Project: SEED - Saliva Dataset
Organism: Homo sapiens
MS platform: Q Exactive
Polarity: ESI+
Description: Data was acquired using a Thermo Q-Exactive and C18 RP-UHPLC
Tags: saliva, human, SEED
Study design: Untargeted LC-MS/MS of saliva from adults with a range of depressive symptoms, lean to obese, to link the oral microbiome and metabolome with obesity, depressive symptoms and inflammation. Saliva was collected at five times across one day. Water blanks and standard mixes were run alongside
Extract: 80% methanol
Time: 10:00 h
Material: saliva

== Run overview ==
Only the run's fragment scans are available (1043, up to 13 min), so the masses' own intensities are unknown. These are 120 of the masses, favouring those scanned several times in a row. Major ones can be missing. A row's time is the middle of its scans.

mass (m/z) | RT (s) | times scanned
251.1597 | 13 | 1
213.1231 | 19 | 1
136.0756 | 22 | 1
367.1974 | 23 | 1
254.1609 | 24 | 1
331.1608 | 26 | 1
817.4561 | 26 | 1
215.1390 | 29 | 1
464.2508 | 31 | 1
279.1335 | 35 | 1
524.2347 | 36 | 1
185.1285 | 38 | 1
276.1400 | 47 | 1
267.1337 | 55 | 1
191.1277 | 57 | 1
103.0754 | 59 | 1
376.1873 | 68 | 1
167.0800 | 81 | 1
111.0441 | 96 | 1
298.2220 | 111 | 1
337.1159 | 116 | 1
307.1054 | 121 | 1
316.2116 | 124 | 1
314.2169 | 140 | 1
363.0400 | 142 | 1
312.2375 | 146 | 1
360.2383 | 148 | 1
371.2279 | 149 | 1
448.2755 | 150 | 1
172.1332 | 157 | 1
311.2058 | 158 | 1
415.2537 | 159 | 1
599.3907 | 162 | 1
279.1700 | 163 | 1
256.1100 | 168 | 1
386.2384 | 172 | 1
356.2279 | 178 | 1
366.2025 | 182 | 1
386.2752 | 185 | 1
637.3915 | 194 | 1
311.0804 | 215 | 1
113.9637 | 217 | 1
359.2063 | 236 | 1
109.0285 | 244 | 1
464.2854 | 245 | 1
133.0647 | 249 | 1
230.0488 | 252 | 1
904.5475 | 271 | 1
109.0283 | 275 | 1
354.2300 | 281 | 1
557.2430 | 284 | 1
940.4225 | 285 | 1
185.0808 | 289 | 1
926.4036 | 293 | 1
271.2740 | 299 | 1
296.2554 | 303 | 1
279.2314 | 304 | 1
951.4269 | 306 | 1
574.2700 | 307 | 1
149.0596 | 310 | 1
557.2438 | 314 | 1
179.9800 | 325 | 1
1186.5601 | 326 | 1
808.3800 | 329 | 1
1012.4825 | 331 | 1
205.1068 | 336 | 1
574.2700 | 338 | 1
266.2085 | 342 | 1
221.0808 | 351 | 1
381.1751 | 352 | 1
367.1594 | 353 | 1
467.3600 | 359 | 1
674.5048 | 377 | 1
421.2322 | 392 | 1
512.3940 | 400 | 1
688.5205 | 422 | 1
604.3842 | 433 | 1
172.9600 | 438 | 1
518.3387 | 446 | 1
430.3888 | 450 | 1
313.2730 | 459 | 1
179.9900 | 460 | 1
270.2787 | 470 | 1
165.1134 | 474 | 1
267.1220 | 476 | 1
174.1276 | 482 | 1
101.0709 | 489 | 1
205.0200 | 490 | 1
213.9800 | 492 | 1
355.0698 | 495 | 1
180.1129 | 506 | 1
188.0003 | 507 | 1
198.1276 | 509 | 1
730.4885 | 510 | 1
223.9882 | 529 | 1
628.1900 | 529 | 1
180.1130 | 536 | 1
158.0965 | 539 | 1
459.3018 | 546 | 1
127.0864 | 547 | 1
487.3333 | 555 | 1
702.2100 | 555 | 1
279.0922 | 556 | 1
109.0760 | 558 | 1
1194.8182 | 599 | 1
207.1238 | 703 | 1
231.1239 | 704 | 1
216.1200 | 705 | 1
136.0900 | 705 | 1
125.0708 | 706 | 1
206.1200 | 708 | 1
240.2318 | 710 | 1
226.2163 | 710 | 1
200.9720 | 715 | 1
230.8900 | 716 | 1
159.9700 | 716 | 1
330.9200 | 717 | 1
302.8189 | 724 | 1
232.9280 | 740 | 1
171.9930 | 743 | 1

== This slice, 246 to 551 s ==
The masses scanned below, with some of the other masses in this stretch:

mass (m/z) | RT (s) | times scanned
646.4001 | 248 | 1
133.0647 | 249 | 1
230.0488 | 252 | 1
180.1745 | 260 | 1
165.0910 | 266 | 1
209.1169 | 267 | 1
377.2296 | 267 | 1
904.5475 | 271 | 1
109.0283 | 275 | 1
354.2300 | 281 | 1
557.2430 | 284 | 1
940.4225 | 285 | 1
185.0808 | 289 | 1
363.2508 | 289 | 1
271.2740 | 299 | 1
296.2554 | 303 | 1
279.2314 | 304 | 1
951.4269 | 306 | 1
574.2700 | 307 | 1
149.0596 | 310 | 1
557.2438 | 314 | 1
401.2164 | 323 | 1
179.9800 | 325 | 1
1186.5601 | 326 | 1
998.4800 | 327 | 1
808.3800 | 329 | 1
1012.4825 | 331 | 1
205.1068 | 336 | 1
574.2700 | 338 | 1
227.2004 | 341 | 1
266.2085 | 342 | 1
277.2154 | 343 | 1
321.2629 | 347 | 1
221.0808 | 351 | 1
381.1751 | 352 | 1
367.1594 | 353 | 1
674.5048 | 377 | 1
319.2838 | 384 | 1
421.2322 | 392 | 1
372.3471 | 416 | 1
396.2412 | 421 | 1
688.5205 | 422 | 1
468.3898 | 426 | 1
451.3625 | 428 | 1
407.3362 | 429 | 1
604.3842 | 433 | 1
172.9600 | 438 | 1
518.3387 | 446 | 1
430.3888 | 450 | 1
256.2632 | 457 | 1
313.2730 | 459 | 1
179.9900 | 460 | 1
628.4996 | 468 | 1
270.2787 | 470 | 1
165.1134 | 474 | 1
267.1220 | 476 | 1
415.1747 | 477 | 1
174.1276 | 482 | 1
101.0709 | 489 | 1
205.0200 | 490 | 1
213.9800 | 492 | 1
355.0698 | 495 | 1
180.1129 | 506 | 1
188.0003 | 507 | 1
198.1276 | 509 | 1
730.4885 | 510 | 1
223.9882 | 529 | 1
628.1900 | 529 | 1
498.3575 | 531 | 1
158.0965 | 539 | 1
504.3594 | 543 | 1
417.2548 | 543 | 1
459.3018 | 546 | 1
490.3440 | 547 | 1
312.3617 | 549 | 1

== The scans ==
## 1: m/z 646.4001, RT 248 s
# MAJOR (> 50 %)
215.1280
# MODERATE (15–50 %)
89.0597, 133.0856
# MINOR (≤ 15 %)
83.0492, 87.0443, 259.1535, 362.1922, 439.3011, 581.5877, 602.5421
Assigned ions: 215.1280 C11H19O4+, 133.0856 C6H13O3+, 89.0597 C4H9O2+. Likely formula C29H56O14 ([M+NH4]+, ion C29H60NO14+).
Structure candidates for C29H56O14 [M+NH4]+, most likely first: O=C(O)CCCCCCCC(=O)OCCOCCOCCOCCOCCOCCOCCOCCOCCOCCO (in silico), p=16% | something else, p=84%

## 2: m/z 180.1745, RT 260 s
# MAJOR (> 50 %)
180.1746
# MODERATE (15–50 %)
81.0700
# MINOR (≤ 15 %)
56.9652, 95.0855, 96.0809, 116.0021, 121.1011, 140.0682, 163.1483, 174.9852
Fragment formulas: 121.1011 C9H13+, 95.0855 C7H11+, 81.0700 C6H9+. The ion is C12H22N+. Possibly formed in the source.

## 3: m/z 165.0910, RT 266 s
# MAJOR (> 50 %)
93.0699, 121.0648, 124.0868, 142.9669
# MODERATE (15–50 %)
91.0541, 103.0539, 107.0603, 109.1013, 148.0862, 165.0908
Fragment formulas: 121.0648 C8H9O+, 109.1013 C8H13+, 93.0699 C7H9+, 91.0541 C7H7+. The ion is C10H13O2+.

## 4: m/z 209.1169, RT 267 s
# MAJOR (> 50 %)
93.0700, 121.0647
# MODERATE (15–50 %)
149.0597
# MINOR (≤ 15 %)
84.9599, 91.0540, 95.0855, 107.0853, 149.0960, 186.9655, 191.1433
The ion is C12H17O3+.

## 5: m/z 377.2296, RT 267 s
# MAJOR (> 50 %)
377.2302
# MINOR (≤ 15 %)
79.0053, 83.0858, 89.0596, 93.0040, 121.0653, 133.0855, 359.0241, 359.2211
Fragments: 121.0653 C8H9O+, 83.0858 C6H11+. Likely formula C20H34O5 ([M+Na]+, ion C20H34NaO5+).

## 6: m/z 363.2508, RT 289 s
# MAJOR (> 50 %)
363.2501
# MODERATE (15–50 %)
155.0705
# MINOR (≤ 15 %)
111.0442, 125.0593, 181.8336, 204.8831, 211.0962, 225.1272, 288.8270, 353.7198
Tentative composition C20H36NaO4+.

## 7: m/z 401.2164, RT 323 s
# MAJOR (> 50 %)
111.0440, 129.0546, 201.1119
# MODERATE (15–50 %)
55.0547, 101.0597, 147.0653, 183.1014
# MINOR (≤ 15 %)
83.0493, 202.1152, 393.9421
Fragments: 201.1119 C10H17O4+, 147.0653 C6H11O4+, 129.0546 C6H9O3+, 111.0440 C6H7O2+. The ion is C20H33O8+. Likely class: Carboxylic acids and derivatives.

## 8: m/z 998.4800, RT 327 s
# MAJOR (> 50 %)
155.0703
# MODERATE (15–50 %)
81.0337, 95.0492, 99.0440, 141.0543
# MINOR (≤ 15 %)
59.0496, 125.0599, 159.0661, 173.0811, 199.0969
By mass alone: 173.0811 C8H13O4+, 155.0703 C8H11O3+, 99.0440 C5H7O2+, 95.0492 C6H7O+, 81.0337 C5H5O+. No formula scored well. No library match.

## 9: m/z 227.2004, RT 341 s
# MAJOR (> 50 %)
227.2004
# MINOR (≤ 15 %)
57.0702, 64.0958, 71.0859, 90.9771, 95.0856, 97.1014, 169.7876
The ion is C14H27O2+.

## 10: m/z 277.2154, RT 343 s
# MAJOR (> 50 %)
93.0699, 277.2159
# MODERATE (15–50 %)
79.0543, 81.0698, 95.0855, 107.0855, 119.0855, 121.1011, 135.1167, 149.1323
[M+H-H2O]+ of FA 18:3;O, C18H30O3; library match, given at the level the spectrum supports. Class: fatty acid.

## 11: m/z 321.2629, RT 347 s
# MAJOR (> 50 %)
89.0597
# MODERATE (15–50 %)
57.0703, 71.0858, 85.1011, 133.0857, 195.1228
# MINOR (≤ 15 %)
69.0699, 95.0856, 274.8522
Likely formula C17H36O5 ([M+H]+, ion C17H37O5+). Likely class: Organooxygen compounds.

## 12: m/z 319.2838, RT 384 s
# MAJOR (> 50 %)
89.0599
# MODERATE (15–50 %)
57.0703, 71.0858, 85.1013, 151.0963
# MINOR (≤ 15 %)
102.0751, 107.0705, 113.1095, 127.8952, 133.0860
Assigned product ions: 71.0858 C5H11+, 57.0703 C4H9+. Likely formula C18H38O4 ([M+H]+, ion C18H39O4+). Likely class: Organooxygen compounds.

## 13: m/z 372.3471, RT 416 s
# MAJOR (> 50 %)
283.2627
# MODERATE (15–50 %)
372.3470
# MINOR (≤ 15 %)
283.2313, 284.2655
[M]+ of C22H46NO3; probably 2-hexadecanoyloxyethyl-(2-hydroxyethyl)-dimethylazanium, CCCCCCCCCCCCCCCC(=O)OCC[N+](C)(C)CCO or a near isomer.

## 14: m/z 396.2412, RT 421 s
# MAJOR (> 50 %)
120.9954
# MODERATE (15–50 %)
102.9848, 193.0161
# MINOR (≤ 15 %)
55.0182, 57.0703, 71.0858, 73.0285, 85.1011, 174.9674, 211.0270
Likely formula C18H34O6S ([M+NH4]+, ion C18H38NO6S+). Likely class: Carboxylic acids and derivatives.
Structure candidates for C18H34O6S [M+NH4]+, most likely first: CCCCCCCCCCCCOC(=O)CCS(=O)(=O)CCC(=O)O (in silico), p=17% | something else, p=83%

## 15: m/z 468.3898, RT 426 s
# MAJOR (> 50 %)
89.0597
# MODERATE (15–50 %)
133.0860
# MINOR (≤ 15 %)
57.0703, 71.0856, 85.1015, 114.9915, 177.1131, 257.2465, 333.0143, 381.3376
Assigned product ions: 85.1015 C6H13+, 71.0856 C5H11+, 57.0703 C4H9+. Tentatively Hexaethylene glycol monododecyl ether, CCCCCCCCCCCCOCCOCCOCCOCCOCCOCCO or a related isomer (C24H50O7, [M+NH4]+). Likely class: Organooxygen compounds.

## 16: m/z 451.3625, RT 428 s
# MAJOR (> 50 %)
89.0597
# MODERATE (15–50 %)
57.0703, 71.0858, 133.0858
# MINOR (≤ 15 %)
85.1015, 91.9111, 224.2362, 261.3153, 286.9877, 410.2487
Comes out with scan 15, and the two masses fit one molecule, C24H50O7, as [M+NH4]+ there and [M+H]+ here. The ion is then C24H51O7+.
Structure candidates for C24H50O7 [M+H]+, most likely first: Hexaethylene glycol monododecyl ether, CCCCCCCCCCCCOCCOCCOCCOCCOCCOCCO, p=53% | something else, p=47%

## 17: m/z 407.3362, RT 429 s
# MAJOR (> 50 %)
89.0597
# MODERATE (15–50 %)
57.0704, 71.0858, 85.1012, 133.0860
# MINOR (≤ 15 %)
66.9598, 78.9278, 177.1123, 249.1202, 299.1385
Fragment formulas: 71.0858 C5H11+, 57.0704 C4H9+. Level 3: C22H46O6 | [M+H]+ | Laureth-5 or isomer | CCCCCCCCCCCCOCCOCCOCCOCCOCCO The spectrum does not place double bonds or branches. Class: Organic oxygen compounds > Organooxygen compounds.

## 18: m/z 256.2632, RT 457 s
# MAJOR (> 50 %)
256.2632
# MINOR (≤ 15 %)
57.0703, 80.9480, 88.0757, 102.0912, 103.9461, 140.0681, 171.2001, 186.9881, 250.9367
Likely formula C16H33NO ([M+H]+, ion C16H34NO+).
Structure candidates for C16H33NO [M+H]+, most likely first: 4-Dodecylmorpholine, CCCCCCCCCCCCN1CCOCC1, p=49% | Palmitamide, CCCCCCCCCCCCCCCC(N)=O, p=14% | something else, p=37%

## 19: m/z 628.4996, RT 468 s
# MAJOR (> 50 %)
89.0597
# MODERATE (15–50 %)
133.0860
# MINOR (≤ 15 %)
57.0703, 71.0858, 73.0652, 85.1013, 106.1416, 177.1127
Likely formula C32H66O10 ([M+NH4]+, ion C32H70NO10+). Likely class: Organooxygen compounds.
Structure candidates for C32H66O10 [M+NH4]+, most likely first: CCCCCCCCCCCCCCOCCOCCOCCOCCOCCOCCOCCOCCOCCO, p=50% | something else, p=50%

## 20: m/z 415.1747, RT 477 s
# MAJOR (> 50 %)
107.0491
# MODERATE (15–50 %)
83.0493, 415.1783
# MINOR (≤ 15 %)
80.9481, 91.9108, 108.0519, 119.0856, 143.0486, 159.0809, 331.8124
Tentative composition C23H27O7+. This ion alone may not settle the call.

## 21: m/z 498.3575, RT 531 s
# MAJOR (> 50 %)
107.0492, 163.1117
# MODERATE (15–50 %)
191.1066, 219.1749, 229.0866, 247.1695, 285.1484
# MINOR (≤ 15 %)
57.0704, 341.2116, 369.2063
Fragment formulas: 163.1117 C11H15O+, 107.0492 C7H7O+. The ion is C31H48NO4+.

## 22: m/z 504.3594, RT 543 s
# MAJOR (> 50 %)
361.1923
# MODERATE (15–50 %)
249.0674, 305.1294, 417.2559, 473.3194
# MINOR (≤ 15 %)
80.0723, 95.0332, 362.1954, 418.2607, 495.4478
Tentative composition C30H51NO3P+. This ion alone may not settle the call.

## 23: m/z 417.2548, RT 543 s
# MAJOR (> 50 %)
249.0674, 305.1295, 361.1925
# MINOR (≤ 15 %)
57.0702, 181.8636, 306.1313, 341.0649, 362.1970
Likely formula C25H37O3P ([M+H]+, ion C25H38O3P+). Likely class: Benzene and substituted derivatives.
Structure candidates for C25H37O3P [M+H]+, most likely first: CC(C)(C)c1ccc(OP(C)(=O)Oc2ccc(C(C)(C)C)cc2C(C)(C)C)cc1 (in silico), p=8% | Cc1ccc(OP(O)Oc2ccc(C(C)(C)C)cc2C(C)(C)C)c(C(C)(C)C)c1, p=5% | Cc1cc(C(C)(C)C)ccc1OP(O)Oc1ccc(C(C)(C)C)cc1C(C)(C)C, p=4% | something else, p=83%

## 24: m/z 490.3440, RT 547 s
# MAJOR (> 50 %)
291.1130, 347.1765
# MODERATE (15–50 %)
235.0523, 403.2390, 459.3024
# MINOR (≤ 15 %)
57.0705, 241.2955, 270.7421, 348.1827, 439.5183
The ion is C29H49NO3P+. This ion alone may not settle the call.

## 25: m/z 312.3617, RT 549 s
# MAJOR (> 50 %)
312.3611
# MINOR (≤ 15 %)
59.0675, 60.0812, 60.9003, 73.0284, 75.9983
By mass alone: 73.0284 C3H5O2+, 60.0812 C3H10N+. No formula scored well. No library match.

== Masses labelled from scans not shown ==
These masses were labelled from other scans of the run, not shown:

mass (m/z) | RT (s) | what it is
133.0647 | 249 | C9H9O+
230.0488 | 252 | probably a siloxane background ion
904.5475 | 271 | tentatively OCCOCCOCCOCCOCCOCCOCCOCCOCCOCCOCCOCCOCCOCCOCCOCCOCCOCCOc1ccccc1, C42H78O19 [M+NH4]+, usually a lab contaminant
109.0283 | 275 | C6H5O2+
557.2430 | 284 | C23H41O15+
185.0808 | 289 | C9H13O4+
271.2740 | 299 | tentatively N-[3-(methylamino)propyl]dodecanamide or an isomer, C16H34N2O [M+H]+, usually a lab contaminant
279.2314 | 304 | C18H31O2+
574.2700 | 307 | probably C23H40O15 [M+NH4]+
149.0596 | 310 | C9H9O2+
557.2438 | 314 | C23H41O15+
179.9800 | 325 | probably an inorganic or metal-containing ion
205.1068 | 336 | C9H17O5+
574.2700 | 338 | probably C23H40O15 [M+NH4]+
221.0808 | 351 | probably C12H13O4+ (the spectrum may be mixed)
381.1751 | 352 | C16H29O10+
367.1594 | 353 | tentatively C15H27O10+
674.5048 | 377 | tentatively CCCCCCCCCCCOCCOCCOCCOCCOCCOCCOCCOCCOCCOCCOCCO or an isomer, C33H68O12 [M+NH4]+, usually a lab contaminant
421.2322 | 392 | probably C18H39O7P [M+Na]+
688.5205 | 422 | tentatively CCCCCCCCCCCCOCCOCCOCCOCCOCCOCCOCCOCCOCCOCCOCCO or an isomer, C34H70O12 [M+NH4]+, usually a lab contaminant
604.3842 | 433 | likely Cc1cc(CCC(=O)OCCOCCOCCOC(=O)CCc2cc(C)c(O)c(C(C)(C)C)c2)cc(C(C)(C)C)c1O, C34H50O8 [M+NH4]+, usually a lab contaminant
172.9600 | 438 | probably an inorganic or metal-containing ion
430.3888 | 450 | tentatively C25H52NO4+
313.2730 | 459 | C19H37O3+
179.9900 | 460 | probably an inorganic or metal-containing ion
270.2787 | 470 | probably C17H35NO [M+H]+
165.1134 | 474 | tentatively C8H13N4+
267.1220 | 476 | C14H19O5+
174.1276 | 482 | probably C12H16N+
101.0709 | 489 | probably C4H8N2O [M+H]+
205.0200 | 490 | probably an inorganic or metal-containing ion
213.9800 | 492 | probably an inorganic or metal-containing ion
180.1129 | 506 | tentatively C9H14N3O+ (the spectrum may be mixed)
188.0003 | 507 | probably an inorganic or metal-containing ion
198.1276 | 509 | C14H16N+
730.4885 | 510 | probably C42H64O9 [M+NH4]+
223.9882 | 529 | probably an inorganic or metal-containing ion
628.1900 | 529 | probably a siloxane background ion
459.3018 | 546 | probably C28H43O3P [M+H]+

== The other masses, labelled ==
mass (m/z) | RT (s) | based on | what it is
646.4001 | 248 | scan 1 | probably C29H56O14 [M+NH4]+
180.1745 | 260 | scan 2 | C12H22N+
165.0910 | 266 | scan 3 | C10H13O2+
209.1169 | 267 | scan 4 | C12H17O3+
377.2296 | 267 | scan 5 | probably C20H34O5 [M+Na]+
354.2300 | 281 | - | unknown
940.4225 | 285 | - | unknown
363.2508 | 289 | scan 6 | tentatively C20H36NaO4+
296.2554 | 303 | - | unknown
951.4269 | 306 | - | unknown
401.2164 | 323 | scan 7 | C20H33O8+
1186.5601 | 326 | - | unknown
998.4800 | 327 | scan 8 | unknown
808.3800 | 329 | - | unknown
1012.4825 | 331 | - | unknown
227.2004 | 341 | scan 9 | C14H27O2+
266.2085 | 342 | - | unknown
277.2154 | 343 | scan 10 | putatively FA 18:3;O, C18H30O3 [M+H-H2O]+
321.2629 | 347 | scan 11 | probably C17H36O5 [M+H]+
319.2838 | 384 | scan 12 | probably C18H38O4 [M+H]+
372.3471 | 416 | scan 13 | likely 2-hexadecanoyloxyethyl-(2-hydroxyethyl)-dimethylazanium or an isomer, C22H46NO3 [M]+
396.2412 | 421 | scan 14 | probably C18H34O6S [M+NH4]+
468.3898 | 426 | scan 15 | tentatively Hexaethylene glycol monododecyl ether or an isomer, C24H50O7 [M+NH4]+, usually a lab contaminant
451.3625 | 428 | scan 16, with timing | probably [M+H]+ of the molecule that gives 468.3898 (tentatively Hexaethylene glycol monododecyl ether or an isomer), usually a lab contaminant
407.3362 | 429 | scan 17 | tentatively Laureth-5 or an isomer, C22H46O6 [M+H]+, usually a lab contaminant
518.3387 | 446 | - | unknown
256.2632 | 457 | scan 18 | probably C16H33NO [M+H]+
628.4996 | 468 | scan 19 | probably C32H66O10 [M+NH4]+, in a PEG-type series, so probably a contaminant
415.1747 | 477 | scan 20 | tentatively C23H27O7+
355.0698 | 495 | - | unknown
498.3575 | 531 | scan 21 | C31H48NO4+
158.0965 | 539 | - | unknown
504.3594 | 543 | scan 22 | tentatively C30H51NO3P+
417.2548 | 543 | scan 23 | probably C25H37O3P [M+H]+
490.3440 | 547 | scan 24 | probably C29H49NO3P+
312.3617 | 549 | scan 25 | unknown

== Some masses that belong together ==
- At 426 s, 2 masses probably come from one molecule, tentatively Hexaethylene glycol monododecyl ether or an isomer (C24H50O7), usually a lab contaminant: 468.3898 [M+NH4]+ and 451.3625 [M+H]+.